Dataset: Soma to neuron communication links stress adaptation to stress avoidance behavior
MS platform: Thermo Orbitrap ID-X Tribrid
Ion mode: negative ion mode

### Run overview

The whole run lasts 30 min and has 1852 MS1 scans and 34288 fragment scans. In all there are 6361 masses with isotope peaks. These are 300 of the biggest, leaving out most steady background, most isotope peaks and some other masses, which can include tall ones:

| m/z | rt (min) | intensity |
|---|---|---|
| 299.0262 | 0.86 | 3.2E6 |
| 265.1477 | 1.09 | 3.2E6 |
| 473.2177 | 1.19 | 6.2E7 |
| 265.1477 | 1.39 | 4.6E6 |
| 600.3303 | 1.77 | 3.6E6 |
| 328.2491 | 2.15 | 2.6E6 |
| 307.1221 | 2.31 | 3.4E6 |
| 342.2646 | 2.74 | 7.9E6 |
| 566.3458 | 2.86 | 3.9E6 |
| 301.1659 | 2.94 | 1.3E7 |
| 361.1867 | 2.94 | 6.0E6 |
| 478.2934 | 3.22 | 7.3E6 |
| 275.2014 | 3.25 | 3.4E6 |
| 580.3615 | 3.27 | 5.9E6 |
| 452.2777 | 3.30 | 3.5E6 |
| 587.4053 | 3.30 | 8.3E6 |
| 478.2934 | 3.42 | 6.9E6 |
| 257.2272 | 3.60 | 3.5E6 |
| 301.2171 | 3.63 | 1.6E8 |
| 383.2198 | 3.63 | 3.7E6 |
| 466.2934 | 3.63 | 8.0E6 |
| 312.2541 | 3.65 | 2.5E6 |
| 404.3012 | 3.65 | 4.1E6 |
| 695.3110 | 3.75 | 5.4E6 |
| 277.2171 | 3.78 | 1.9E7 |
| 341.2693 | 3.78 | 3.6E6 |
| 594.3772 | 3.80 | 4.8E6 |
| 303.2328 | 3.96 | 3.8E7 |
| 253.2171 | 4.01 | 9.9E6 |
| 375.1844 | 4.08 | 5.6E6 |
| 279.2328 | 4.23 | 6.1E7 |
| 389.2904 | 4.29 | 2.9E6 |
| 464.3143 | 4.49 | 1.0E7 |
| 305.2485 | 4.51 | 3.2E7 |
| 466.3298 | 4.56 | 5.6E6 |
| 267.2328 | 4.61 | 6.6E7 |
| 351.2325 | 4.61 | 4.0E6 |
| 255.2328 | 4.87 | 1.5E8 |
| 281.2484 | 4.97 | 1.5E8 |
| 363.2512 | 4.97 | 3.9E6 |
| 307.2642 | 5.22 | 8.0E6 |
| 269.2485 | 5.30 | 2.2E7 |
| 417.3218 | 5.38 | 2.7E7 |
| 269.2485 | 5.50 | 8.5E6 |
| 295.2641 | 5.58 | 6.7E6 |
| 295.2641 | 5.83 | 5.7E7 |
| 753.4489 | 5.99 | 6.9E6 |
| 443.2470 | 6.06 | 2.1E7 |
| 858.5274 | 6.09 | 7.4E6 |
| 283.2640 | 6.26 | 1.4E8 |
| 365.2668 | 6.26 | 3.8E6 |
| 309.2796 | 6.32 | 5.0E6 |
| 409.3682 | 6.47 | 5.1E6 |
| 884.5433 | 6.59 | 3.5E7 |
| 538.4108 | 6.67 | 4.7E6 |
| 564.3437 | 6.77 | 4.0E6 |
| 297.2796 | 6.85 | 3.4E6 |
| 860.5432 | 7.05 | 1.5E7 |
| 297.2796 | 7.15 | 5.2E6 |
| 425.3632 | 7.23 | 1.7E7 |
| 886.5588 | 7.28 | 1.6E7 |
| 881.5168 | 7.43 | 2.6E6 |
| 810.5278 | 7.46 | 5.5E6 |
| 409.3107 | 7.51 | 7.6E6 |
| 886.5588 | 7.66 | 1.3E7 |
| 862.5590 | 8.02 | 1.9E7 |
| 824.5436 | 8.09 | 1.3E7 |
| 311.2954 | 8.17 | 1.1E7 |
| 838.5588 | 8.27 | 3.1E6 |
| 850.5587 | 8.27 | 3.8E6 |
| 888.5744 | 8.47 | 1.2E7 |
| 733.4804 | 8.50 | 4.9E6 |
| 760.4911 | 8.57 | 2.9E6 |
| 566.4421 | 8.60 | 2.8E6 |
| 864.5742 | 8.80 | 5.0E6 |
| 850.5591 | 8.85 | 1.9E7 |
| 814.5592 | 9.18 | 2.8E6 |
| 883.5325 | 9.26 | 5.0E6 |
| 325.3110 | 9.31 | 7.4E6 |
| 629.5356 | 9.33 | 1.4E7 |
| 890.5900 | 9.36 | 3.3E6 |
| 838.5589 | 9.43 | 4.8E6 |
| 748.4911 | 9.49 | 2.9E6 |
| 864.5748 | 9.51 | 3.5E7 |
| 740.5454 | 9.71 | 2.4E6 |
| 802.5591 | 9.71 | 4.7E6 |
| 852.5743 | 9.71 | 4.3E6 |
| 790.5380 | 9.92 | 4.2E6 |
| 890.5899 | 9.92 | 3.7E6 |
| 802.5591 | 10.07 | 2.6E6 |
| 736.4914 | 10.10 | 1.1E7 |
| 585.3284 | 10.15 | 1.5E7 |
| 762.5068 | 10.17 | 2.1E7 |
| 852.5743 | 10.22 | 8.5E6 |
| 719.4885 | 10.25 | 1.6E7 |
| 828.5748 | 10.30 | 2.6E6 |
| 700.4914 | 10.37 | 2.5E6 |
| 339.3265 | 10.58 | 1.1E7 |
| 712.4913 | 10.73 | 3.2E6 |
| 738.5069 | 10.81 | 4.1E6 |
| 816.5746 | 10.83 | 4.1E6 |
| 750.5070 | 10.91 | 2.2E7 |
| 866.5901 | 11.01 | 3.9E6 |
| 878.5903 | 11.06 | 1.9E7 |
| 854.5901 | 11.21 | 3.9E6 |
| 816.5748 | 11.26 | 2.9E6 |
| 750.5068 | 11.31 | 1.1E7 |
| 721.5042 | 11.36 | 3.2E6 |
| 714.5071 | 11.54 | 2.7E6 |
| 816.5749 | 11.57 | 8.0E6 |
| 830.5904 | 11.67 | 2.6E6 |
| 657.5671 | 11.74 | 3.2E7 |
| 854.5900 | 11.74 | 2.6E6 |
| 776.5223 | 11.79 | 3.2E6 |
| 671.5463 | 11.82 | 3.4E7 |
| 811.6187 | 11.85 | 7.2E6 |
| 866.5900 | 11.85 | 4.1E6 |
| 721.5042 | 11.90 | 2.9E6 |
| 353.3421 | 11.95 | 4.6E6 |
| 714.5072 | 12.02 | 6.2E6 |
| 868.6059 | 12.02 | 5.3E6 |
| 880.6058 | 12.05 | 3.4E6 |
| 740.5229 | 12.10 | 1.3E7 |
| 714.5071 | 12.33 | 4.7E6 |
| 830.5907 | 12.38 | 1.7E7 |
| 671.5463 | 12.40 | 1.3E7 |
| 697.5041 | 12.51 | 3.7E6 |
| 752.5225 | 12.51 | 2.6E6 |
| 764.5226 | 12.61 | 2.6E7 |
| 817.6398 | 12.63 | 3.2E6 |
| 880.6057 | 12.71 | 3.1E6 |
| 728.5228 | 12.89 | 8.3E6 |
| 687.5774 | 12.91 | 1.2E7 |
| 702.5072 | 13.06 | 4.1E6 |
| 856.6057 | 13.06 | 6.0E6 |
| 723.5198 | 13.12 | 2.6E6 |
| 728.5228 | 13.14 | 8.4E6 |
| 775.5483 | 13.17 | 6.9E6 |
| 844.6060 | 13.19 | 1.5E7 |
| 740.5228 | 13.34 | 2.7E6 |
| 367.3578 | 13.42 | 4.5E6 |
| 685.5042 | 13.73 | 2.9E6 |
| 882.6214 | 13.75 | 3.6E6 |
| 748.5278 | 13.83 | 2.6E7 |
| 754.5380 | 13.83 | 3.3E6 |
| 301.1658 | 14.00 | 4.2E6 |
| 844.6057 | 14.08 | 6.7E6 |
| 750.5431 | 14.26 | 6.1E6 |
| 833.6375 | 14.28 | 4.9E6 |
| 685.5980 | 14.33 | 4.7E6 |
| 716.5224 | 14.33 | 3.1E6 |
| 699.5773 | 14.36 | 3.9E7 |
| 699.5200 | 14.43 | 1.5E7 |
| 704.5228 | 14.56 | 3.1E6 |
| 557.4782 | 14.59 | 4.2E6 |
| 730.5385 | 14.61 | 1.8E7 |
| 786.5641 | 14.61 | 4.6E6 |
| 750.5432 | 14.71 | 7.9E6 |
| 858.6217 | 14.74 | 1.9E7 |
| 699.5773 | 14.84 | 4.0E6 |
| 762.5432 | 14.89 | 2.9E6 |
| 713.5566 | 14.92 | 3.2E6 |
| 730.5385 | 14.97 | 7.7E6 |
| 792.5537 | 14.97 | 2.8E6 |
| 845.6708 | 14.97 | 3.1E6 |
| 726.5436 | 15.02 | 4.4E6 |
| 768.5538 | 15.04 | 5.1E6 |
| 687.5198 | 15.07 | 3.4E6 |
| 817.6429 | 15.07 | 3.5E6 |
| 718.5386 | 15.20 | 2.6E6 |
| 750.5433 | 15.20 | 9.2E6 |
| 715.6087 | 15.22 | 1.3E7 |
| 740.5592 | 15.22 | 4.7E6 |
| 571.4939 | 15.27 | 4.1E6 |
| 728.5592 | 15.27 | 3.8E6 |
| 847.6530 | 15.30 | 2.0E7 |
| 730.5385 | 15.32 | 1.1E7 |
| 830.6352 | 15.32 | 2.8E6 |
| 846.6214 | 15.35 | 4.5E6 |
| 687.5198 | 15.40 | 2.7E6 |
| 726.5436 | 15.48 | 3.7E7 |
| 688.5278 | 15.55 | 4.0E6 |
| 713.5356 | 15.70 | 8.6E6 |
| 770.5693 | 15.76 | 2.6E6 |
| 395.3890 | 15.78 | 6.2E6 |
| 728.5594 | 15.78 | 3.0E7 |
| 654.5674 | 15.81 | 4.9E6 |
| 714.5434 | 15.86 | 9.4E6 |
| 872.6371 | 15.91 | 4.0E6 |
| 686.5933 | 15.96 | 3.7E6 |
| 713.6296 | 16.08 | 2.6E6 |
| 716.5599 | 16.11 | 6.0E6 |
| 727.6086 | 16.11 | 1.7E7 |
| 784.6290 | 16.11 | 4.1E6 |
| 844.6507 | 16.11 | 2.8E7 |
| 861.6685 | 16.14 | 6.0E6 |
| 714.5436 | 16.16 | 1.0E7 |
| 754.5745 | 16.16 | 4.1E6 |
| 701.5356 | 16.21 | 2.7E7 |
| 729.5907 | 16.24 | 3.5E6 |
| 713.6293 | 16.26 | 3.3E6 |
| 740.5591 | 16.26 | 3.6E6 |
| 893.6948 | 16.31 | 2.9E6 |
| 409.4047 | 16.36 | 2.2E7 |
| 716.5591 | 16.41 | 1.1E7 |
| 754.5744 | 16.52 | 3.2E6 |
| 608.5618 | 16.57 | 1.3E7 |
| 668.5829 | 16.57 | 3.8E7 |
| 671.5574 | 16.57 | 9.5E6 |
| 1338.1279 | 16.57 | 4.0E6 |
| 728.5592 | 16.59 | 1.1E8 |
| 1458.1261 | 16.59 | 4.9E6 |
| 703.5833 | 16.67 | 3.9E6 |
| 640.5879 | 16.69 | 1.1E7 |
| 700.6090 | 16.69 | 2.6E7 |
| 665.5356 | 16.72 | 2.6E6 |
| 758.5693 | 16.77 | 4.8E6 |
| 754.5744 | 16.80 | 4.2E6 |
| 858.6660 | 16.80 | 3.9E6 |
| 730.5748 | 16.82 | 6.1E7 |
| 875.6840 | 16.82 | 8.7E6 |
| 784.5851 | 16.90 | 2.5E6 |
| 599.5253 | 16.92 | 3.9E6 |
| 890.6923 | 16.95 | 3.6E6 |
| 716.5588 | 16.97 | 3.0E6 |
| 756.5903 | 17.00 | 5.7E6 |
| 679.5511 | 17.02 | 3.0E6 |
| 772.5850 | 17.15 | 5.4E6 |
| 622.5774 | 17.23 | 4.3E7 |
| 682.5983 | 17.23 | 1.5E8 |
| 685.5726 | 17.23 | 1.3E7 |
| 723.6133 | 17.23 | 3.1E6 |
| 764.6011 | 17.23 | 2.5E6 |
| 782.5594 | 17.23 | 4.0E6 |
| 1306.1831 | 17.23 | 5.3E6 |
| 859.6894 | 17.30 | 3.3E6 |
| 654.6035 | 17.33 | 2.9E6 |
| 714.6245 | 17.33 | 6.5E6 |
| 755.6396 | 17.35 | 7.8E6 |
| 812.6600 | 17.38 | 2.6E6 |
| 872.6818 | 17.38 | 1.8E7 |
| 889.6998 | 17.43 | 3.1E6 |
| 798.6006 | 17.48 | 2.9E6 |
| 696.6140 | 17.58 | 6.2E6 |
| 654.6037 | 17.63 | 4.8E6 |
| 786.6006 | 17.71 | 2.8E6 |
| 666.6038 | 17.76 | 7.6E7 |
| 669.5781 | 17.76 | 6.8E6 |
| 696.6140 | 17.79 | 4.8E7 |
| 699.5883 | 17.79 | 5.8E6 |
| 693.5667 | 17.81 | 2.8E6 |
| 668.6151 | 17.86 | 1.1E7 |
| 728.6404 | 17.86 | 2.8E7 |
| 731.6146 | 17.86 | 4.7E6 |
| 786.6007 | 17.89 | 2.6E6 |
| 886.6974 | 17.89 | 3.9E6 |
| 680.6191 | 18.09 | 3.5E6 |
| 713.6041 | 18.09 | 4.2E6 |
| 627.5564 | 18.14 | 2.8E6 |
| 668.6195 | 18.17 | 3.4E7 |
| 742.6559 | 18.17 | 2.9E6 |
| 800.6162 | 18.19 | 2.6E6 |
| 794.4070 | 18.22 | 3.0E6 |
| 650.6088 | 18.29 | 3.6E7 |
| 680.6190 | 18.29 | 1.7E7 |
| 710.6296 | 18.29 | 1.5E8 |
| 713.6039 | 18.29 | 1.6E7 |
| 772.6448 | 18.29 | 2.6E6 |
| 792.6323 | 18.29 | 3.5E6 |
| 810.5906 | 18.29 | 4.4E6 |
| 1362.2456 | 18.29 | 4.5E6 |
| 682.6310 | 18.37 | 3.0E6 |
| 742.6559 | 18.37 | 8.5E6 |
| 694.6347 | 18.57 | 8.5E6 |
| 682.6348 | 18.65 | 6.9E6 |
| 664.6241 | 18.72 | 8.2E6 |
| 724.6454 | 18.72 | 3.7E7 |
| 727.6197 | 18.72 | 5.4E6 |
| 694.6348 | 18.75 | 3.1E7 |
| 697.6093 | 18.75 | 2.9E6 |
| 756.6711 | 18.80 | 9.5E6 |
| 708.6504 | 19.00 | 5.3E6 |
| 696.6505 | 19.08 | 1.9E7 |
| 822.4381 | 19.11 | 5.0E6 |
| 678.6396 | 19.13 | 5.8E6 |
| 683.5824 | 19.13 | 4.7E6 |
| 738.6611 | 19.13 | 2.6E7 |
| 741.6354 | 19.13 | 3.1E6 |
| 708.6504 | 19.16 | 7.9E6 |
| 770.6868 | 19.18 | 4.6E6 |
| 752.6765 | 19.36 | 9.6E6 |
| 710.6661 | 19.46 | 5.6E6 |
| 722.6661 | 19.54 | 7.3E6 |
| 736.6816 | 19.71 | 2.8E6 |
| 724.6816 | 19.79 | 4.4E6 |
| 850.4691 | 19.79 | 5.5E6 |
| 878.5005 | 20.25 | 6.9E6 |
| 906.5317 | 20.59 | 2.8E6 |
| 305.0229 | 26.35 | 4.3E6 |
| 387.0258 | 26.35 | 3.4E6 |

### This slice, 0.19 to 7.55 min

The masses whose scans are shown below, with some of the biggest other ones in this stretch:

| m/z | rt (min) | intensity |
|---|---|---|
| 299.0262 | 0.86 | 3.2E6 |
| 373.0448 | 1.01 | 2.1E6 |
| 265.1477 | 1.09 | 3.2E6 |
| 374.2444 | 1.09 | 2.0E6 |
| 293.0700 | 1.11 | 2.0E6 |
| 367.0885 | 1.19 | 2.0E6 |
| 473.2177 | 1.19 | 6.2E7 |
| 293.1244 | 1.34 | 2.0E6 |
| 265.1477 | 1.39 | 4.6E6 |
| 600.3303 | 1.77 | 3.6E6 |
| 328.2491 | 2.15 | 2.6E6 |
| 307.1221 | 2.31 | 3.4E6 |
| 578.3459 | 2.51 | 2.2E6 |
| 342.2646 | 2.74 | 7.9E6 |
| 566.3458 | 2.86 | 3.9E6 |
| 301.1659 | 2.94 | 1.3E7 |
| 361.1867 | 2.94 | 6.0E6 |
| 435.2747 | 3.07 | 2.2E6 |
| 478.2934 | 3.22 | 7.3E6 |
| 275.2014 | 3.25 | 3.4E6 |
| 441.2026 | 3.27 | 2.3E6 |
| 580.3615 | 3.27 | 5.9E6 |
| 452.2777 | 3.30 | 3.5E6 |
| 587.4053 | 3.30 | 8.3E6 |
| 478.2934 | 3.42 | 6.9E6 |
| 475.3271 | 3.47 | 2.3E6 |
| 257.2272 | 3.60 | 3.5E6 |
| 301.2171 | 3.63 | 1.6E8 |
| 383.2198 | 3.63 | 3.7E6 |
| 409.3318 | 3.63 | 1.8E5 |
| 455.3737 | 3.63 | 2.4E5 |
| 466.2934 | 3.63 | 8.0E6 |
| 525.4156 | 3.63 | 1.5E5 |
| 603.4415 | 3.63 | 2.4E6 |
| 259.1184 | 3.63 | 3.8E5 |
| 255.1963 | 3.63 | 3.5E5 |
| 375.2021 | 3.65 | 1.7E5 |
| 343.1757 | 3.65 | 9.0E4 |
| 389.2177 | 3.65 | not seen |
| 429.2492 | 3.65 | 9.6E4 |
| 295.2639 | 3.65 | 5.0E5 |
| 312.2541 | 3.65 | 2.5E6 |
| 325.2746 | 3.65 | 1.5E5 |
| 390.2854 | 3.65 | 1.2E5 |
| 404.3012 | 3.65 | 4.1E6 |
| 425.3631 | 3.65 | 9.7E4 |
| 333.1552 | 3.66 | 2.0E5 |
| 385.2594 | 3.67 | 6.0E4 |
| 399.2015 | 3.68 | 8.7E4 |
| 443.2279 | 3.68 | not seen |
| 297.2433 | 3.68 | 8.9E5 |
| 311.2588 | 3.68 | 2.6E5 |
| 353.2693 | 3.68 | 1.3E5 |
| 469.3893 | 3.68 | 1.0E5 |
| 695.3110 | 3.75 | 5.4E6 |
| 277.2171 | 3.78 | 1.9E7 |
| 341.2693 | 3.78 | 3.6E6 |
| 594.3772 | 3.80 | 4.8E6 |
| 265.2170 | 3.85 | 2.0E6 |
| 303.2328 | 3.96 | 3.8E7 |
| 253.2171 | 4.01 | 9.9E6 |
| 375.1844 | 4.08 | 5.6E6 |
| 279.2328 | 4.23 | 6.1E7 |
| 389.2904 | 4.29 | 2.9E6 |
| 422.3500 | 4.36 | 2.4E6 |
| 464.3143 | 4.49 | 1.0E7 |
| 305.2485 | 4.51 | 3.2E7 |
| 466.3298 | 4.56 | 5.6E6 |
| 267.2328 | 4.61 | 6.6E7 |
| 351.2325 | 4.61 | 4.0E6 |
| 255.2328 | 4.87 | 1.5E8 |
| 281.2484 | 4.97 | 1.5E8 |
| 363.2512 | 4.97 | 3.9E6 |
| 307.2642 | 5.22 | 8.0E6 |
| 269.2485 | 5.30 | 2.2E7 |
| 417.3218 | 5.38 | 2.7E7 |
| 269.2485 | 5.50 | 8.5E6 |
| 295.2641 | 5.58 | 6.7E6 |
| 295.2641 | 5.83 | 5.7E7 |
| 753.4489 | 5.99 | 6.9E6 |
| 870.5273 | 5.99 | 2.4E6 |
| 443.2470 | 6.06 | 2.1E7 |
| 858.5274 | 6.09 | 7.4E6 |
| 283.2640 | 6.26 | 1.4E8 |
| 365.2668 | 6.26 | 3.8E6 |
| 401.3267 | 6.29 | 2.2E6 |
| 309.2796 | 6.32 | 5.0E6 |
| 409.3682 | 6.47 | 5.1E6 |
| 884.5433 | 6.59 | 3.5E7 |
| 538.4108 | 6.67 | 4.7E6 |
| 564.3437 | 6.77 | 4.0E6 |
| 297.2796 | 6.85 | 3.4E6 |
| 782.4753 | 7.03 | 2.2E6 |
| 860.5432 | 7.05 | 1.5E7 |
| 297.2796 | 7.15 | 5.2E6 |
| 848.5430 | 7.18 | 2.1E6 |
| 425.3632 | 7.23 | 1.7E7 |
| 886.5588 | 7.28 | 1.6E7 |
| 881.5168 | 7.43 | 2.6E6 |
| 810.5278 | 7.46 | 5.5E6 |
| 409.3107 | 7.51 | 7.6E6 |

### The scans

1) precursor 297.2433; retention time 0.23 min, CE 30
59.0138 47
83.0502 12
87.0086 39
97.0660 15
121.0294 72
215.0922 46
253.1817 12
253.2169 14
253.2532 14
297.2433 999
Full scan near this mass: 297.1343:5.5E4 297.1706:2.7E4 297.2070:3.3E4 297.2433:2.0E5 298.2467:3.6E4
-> Ion formula C18H33O3-; adduct and structure open.
Assigned peaks:
- 297.2433: C18H33O3- precursor
- 253.2532: C17H33O- (loss of CO2)
- 253.2169: C16H29O2- (loss of C2H4O)
- 253.1817: C15H25O3- (loss of C3H8)
- 97.0660: C6H9O-
- 87.0086: C3H3O3-
- 83.0502: C5H7O-
- 59.0138: C2H3O2-

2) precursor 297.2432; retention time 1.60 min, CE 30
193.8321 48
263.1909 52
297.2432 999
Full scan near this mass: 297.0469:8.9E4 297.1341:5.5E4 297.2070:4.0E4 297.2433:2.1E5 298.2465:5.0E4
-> Ion formula C18H33O3-; adduct and structure open. This scan alone may not settle the call. The spectrum may be mixed.

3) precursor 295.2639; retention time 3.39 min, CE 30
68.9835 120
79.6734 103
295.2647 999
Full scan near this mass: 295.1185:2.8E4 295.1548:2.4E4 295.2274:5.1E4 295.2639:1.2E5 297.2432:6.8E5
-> Ion formula C19H35O2-; adduct and structure open. May be an in-source fragment. The spectrum may be mixed.

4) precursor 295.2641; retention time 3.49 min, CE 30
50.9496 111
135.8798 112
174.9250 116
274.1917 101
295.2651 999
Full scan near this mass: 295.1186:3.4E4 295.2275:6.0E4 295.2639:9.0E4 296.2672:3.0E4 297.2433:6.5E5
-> Ion formula C19H35O2-; adduct and structure open. This scan alone may not settle the call. The spectrum may be mixed.

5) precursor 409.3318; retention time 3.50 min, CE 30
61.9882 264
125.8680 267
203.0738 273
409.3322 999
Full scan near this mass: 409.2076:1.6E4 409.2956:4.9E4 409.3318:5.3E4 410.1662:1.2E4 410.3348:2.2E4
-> Best ion formula, uncertain: C25H45O4-. This scan alone may not settle the call. The spectrum may be mixed.

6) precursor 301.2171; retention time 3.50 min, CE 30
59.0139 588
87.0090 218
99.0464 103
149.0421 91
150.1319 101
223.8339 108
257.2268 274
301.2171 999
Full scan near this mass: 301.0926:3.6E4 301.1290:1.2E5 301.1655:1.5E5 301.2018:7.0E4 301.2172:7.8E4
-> Likely formula C20H30O2 ([M-H]-, ion C20H29O2-). The spectrum may be mixed.
Assigned peaks:
- 301.2171: C20H29O2- precursor
- 257.2268: C19H29- (loss of CO2)
- 59.0139: C2H3O2-

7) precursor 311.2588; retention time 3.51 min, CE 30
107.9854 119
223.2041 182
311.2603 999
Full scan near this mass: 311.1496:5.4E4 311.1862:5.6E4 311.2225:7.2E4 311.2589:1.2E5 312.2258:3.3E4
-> Ion formula C19H35O3-; adduct and structure open. This scan alone may not settle the call. The spectrum may be mixed.

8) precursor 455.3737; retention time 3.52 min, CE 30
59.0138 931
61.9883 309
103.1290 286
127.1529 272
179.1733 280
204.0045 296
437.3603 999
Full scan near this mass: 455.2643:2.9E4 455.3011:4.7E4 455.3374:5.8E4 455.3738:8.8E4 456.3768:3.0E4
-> Ion formula C27H51O5-; adduct and structure open. This scan alone may not settle the call. The spectrum may be mixed.

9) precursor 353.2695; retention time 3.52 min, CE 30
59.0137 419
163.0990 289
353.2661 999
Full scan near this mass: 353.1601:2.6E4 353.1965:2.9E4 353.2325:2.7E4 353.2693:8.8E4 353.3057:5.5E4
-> Ion formula C21H37O4-; adduct and structure open. This scan alone may not settle the call. The spectrum may be mixed.
Assigned peaks:
- 353.2661: C21H37O4- precursor
- 59.0137: C2H3O2-

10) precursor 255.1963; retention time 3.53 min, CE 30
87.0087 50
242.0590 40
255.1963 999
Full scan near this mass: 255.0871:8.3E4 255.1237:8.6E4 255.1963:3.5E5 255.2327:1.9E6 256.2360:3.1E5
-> Ion formula C15H27O3-; adduct and structure open. This scan alone may not settle the call. The spectrum may be mixed.
Assigned peaks:
- 255.1963: C15H27O3- precursor
- 87.0087: C3H3O3-

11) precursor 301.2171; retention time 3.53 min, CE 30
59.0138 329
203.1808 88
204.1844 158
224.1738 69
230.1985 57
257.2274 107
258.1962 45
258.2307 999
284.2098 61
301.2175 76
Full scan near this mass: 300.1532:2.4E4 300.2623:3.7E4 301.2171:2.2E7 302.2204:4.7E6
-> Ion formula C20H29O2-; adduct and structure open. This scan alone may not settle the call. Much of the strong signal is not assigned to this ion.

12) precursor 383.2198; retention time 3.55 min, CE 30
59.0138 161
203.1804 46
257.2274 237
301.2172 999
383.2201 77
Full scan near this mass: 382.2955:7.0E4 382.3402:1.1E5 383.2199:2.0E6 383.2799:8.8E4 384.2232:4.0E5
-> Appears at about the same time as scan 6, and the two masses fit one molecule, C20H30O2, as [M-H]- there and [M-H+CH3COONa]- here. Going by this scan only: Best ion formula, uncertain: C24H31O4-.
Assigned peaks:
- 383.2201: C24H31O4- precursor
- 301.2172: C20H29O2- (loss of C4H2O2)
- 203.1804: C15H23-
- 59.0138: C2H3O2-

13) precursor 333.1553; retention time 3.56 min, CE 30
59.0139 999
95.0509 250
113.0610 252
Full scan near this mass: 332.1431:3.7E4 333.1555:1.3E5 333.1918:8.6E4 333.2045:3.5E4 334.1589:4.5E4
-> Best ion formula, uncertain: C15H25O8-.
Assigned peaks:
- 113.0610: C6H9O2-
- 95.0509: C6H7O-
- 59.0139: C2H3O2-

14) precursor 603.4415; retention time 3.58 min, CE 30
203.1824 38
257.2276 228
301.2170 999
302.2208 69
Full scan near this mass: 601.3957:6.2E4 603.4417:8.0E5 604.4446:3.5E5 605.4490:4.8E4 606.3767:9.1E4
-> Appears at about the same time as scan 6, and together they fit one molecule, C20H30O2, as [M-H]- there and [2M-H]- here. So this ion is probably C40H59O4-.
Assigned peaks:
- 301.2170: C20H29O2-
- 257.2276: C19H29-

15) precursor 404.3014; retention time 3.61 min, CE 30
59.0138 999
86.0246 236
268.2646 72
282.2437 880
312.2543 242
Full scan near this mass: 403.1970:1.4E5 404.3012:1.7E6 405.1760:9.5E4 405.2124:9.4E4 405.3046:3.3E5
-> Ion formula C21H42NO6-; adduct and structure open. This ion alone may not settle the call.
Assigned peaks:
- 312.2543: C18H34NO3- (loss of C3H8O3)
- 282.2437: C17H32NO2-
- 268.2646: C17H34NO-
- 86.0246: C3H4NO2-
- 59.0138: C2H3O2-

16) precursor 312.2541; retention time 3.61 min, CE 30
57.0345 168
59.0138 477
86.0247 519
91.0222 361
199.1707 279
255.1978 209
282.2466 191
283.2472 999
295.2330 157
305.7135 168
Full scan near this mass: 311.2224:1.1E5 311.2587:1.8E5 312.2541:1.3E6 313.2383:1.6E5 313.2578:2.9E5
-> Appears at about the same time as scan 15, which has this ion among its fragments, so it may be a piece formed before the scan. Going by this scan only: Best ion formula, uncertain: C18H34NO3-. This scan alone may not settle the call.

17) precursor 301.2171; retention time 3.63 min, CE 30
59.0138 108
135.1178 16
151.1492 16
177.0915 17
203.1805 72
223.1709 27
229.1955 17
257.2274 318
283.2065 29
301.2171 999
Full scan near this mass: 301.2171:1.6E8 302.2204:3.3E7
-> Lipid FA 20:5 (C20H30O2, [M-H]-); chains and positions are not fixed.
Assigned peaks:
- 301.2171: C20H29O2- precursor
- 283.2065: C20H27O- (loss of H2O)
- 257.2274: C19H29- (loss of CO2)
- 229.1955: C17H25- (loss of C3H4O2)
- 223.1709: C14H23O2- (loss of C6H6)
- 203.1805: C15H23- (loss of C5H6O2)
- 177.0915: C11H13O2-
- 151.1492: C11H19-
- 135.1178: C10H15-
- 59.0138: C2H3O2-

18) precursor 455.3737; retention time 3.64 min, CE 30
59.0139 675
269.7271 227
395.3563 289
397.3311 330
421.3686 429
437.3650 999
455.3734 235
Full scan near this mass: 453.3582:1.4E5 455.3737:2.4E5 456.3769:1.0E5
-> Ion formula C27H51O5-; adduct and structure open.

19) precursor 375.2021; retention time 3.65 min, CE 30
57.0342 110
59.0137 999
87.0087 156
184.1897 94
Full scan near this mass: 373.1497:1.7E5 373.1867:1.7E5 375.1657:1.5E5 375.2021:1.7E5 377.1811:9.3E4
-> Ion formula C18H31O8-; adduct and structure open.
Assigned peaks:
- 87.0087: C3H3O3-
- 59.0137: C2H3O2-
- 57.0342: C3H5O-

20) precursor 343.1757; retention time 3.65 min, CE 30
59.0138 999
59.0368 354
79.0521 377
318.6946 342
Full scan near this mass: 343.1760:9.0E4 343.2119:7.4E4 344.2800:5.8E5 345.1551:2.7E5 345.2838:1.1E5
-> Ion formula C17H27O7-; adduct and structure open.

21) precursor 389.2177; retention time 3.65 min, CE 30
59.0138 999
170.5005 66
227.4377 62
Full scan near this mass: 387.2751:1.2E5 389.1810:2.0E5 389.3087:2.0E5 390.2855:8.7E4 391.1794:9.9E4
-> Best ion formula, uncertain: C19H33O8-. This scan alone may not settle the call.
Assigned peaks:
- 59.0138: C2H3O2-

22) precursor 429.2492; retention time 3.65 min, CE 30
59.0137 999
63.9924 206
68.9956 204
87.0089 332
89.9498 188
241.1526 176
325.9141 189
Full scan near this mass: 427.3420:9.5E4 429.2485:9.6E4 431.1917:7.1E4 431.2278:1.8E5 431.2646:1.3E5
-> Best ion formula, uncertain: C22H37O8-. This scan alone may not settle the call.
Assigned peaks:
- 87.0089: C3H3O3-
- 59.0137: C2H3O2-

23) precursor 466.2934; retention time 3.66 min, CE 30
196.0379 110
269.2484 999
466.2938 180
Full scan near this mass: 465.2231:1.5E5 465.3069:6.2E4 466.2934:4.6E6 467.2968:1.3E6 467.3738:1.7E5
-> LPE 17:0, C22H46NO7P, [M-H]-; lysophosphatidylethanolamine by its class-specific fragments.
Assigned peaks:
- 466.2938: C22H45NO7P- precursor
- 269.2484: C17H33O2-
- 196.0379: C5H11NO5P-

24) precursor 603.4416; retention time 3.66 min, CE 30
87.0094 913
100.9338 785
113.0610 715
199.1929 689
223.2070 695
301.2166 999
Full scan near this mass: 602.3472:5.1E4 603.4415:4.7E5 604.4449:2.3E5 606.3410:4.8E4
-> Comes out with scan 17, and together they fit one molecule, C20H30O2, as [M-H]- there and [2M-H]- here. The ion is then C40H59O4-.
Assigned peaks:
- 301.2166: C20H29O2-
- 223.2070: C15H27O-
- 113.0610: C6H9O2-
- 87.0094: C3H3O3-

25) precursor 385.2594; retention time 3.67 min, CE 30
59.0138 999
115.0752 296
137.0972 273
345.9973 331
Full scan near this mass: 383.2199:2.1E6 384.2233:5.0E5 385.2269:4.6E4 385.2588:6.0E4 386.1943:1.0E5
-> Ion formula C21H37O6-; adduct and structure open. This scan alone may not settle the call. The spectrum may be mixed.
Assigned peaks:
- 137.0972: C9H13O-
- 59.0138: C2H3O2-

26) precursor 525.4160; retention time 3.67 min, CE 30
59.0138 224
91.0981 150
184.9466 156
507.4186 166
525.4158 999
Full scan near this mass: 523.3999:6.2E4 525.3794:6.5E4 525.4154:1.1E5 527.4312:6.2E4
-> Best ion formula, uncertain: C31H57O6-. This scan alone may not settle the call.

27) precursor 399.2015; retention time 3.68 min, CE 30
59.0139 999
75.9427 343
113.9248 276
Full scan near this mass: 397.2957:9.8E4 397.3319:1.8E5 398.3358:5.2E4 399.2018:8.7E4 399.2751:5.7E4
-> Best ion formula, uncertain: C20H31O8-.
Assigned peaks:
- 59.0139: C2H3O2-

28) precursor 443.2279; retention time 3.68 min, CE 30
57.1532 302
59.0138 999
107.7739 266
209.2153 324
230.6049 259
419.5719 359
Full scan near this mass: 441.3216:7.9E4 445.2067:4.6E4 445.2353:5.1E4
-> Best ion formula, uncertain: C22H35O9-. This ion alone may not settle the call. Much of the strong signal is not assigned to this ion.

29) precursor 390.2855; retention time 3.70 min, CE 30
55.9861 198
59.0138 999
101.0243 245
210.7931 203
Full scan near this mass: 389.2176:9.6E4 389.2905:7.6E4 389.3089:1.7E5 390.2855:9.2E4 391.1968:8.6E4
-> Ion formula C20H40NO6-; adduct and structure open.
Assigned peaks:
- 101.0243: C4H5O3-
- 59.0138: C2H3O2-

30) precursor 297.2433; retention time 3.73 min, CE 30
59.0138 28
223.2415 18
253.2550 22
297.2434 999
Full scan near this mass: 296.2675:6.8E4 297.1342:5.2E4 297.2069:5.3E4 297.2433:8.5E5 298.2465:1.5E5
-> Ion formula C18H33O3-; adduct and structure open.

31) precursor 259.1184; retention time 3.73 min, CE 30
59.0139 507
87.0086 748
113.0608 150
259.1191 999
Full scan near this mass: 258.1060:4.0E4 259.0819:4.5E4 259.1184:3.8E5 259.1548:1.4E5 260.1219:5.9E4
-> Likely formula C12H20O6 ([M-H]-, ion C12H19O6-).
Assigned peaks:
- 259.1191: C12H19O6- precursor
- 113.0608: C6H9O2-
- 87.0086: C3H3O3-
- 59.0139: C2H3O2-

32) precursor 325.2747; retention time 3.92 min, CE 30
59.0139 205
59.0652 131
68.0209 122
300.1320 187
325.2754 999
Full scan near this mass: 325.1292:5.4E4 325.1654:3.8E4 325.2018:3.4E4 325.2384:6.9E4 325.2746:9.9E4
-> Ion formula C20H37O3-; adduct and structure open. This scan alone may not settle the call. The spectrum may be mixed.

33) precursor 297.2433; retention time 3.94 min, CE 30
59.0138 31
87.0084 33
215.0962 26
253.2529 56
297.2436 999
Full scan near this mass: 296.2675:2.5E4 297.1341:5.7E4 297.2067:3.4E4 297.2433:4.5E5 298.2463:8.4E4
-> Ion formula C18H33O3-; adduct and structure open.
Assigned peaks:
- 297.2436: C18H33O3- precursor
- 253.2529: C17H33O- (loss of CO2)
- 87.0084: C3H3O3-
- 59.0138: C2H3O2-

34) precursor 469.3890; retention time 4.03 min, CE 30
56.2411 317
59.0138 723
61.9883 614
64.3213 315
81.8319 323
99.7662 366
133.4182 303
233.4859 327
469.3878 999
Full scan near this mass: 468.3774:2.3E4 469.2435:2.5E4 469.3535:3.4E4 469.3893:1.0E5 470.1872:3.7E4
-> Best ion formula, uncertain: C28H53O5-. This scan alone may not settle the call. Much of the strong signal is not assigned to this ion. The spectrum may be mixed.

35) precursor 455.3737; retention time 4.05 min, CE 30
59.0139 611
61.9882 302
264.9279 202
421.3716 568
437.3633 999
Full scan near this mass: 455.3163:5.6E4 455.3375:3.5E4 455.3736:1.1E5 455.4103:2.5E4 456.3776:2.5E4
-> Ion formula C27H51O5-; adduct and structure open.
Assigned peaks:
- 437.3633: C27H49O4- (loss of H2O)
- 59.0139: C2H3O2-

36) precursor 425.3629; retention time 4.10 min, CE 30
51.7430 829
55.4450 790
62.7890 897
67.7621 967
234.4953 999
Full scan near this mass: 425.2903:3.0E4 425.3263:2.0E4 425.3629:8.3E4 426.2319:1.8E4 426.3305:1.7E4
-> Ion formula C26H49O4-; adduct and structure open. This scan alone may not settle the call. Much of the strong signal is not assigned to this ion.

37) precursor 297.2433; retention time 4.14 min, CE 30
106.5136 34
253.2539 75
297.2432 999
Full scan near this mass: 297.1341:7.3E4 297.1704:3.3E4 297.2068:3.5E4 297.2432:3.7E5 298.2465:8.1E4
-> Ion formula C18H33O3-; adduct and structure open. This scan alone may not settle the call.
Assigned peaks:
- 297.2432: C18H33O3- precursor
- 253.2539: C17H33O- (loss of CO2)
Candidates for C18H34O3 [M-H]-, with the chance of each:
- 3-pentadecyloxirane-2-carboxylic acid, CCCCCCCCCCCCCCCC1OC1C(=O)O: 0.24
- something else: 0.76

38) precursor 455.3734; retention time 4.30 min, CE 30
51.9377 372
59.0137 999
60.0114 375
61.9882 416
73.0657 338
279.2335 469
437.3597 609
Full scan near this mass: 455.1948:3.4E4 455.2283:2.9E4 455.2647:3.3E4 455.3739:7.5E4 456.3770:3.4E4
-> Best ion formula, uncertain: C27H51O5-. This scan alone may not settle the call. The spectrum may be mixed.
Assigned peaks:
- 279.2335: C18H31O2-
- 73.0657: C4H9O-
- 59.0137: C2H3O2-

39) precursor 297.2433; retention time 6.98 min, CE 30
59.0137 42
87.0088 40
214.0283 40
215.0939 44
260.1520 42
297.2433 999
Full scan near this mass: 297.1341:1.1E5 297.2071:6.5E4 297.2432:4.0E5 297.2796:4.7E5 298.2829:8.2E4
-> Ion formula C18H33O3-; adduct and structure open. This scan alone may not settle the call. The spectrum may be mixed.

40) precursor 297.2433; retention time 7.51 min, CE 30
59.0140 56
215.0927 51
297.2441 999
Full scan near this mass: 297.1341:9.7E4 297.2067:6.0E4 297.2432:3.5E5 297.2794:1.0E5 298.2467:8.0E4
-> Ion formula C18H33O3-; adduct and structure open. This scan alone may not settle the call. The spectrum may be mixed.
Assigned peaks:
- 297.2441: C18H33O3- precursor
- 59.0140: C2H3O2-

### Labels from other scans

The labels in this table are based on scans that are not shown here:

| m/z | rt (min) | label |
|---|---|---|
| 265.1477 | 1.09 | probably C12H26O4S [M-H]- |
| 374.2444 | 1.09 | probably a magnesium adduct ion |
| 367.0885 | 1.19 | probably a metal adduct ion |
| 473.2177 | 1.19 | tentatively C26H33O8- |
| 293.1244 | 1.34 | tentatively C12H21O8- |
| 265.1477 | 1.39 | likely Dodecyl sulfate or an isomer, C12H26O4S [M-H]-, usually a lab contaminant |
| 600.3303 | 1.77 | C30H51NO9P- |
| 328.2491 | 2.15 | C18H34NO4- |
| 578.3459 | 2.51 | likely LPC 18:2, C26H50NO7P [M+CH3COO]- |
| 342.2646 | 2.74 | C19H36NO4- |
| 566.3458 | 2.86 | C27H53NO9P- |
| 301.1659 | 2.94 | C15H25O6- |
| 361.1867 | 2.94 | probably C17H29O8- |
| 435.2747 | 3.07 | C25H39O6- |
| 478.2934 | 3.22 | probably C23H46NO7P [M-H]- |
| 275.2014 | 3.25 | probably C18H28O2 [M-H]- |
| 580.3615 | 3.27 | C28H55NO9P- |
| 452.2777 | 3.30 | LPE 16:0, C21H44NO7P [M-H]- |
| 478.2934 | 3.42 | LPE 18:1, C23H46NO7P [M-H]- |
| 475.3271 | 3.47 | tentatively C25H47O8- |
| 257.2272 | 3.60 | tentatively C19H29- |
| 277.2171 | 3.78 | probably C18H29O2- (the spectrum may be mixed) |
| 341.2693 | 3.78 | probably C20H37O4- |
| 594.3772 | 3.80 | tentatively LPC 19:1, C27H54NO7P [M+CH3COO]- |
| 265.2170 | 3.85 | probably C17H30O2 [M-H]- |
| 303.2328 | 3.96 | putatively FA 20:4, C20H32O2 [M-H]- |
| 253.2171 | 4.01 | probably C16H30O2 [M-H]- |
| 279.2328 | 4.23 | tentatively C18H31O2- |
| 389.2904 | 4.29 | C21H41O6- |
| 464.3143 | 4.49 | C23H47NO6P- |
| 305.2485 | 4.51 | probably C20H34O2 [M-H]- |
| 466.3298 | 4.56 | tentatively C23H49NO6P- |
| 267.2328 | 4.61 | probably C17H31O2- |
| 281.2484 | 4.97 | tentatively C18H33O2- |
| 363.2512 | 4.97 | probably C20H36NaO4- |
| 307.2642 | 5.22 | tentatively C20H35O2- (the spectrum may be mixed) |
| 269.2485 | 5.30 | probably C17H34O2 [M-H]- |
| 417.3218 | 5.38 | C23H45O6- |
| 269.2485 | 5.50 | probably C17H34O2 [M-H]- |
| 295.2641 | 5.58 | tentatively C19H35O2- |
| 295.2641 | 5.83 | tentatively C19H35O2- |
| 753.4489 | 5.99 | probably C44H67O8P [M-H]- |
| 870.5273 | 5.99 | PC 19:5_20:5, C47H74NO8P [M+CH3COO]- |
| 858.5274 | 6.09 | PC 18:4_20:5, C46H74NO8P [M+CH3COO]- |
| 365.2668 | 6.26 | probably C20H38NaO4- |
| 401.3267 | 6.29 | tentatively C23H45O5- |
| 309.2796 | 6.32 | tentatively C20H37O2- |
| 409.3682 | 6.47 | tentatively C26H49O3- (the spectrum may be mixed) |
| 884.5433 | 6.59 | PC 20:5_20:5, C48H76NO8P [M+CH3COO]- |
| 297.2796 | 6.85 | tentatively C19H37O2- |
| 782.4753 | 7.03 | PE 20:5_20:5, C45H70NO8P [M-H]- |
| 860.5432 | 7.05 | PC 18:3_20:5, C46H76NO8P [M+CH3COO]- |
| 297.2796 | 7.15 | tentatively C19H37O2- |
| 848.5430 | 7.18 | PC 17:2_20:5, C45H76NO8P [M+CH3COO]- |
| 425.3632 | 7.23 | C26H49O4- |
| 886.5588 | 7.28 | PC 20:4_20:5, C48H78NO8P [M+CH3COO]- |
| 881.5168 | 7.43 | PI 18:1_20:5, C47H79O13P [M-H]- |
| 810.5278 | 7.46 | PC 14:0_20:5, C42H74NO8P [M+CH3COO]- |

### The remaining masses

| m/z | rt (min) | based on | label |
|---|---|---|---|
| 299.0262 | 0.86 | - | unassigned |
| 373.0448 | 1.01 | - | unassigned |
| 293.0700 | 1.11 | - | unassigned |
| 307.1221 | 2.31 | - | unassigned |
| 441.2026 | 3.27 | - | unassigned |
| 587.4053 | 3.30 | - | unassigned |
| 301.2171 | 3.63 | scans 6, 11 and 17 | FA 20:5, C20H30O2 [M-H]- |
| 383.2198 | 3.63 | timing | probably [M-H+CH3COONa]- of the molecule that gives 301.2171 (FA 20:5) |
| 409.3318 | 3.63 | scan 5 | tentatively C25H45O4- (the spectrum may be mixed) |
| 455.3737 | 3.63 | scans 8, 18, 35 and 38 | probably C27H51O5- (the spectrum may be mixed) |
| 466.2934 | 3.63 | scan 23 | LPE 17:0, C22H46NO7P [M-H]- |
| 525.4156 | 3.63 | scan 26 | tentatively C31H57O6- |
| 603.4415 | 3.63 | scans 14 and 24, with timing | probably [2M-H]- of the molecule that gives 301.2171 (FA 20:5) |
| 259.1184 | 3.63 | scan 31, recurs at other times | probably C12H20O6 [M-H]- (perhaps background, or a peak's tail) |
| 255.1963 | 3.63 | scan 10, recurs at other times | probably C15H27O3- (the spectrum may be mixed) (perhaps background, or a peak's tail) |
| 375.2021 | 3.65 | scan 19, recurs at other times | C18H31O8- (perhaps background, or a peak's tail) |
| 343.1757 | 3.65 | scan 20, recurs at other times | probably C17H27O7- (perhaps background, or a peak's tail) |
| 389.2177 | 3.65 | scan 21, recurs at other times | tentatively C19H33O8- (not in the survey scan, so doubtful) (perhaps background, or a peak's tail) |
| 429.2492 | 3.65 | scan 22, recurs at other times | tentatively C22H37O8- (perhaps background, or a peak's tail) |
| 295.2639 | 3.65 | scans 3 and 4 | probably C19H35O2- (the spectrum may be mixed) |
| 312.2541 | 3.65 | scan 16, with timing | C18H34NO3-, probably an in-source fragment of the molecule that gives 404.3012 (C21H42NO6-) |
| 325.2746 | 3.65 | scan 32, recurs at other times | probably C20H37O3- (the spectrum may be mixed) (perhaps background, or a peak's tail) |
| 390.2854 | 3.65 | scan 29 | C20H40NO6- |
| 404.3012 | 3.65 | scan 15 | probably C21H42NO6- |
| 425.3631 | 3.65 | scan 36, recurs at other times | probably C26H49O4- (the spectrum may be mixed) (perhaps background, or a peak's tail) |
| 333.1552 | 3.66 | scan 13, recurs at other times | tentatively C15H25O8- (perhaps background, or a peak's tail) |
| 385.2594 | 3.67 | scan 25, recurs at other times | probably C21H37O6- (the spectrum may be mixed) (perhaps background, or a peak's tail) |
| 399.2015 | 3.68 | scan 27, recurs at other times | tentatively C20H31O8- (perhaps background, or a peak's tail) |
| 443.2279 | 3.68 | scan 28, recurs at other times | tentatively C22H35O9- (the spectrum may be mixed) (not in the survey scan, so doubtful) (perhaps background, or a peak's tail) |
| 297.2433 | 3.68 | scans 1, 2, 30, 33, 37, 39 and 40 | C18H33O3- |
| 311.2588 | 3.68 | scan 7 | probably C19H35O3- (the spectrum may be mixed) |
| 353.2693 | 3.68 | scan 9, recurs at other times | probably C21H37O4- (the spectrum may be mixed) (perhaps background, or a peak's tail) |
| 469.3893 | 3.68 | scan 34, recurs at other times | tentatively C28H53O5- (the spectrum may be mixed) (perhaps background, or a peak's tail) |
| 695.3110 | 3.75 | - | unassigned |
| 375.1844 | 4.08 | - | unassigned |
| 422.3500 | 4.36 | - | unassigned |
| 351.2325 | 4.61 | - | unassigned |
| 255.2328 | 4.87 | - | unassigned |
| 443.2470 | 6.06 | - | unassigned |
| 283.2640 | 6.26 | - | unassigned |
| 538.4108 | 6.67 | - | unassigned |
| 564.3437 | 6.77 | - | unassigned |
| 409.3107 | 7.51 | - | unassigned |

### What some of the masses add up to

- At 3.63 min, 3 masses probably come from one molecule, FA 20:5 (C20H30O2): 301.2171 [M-H]-, 383.2198 [M-H+CH3COONa]- and 603.4415 [2M-H]-.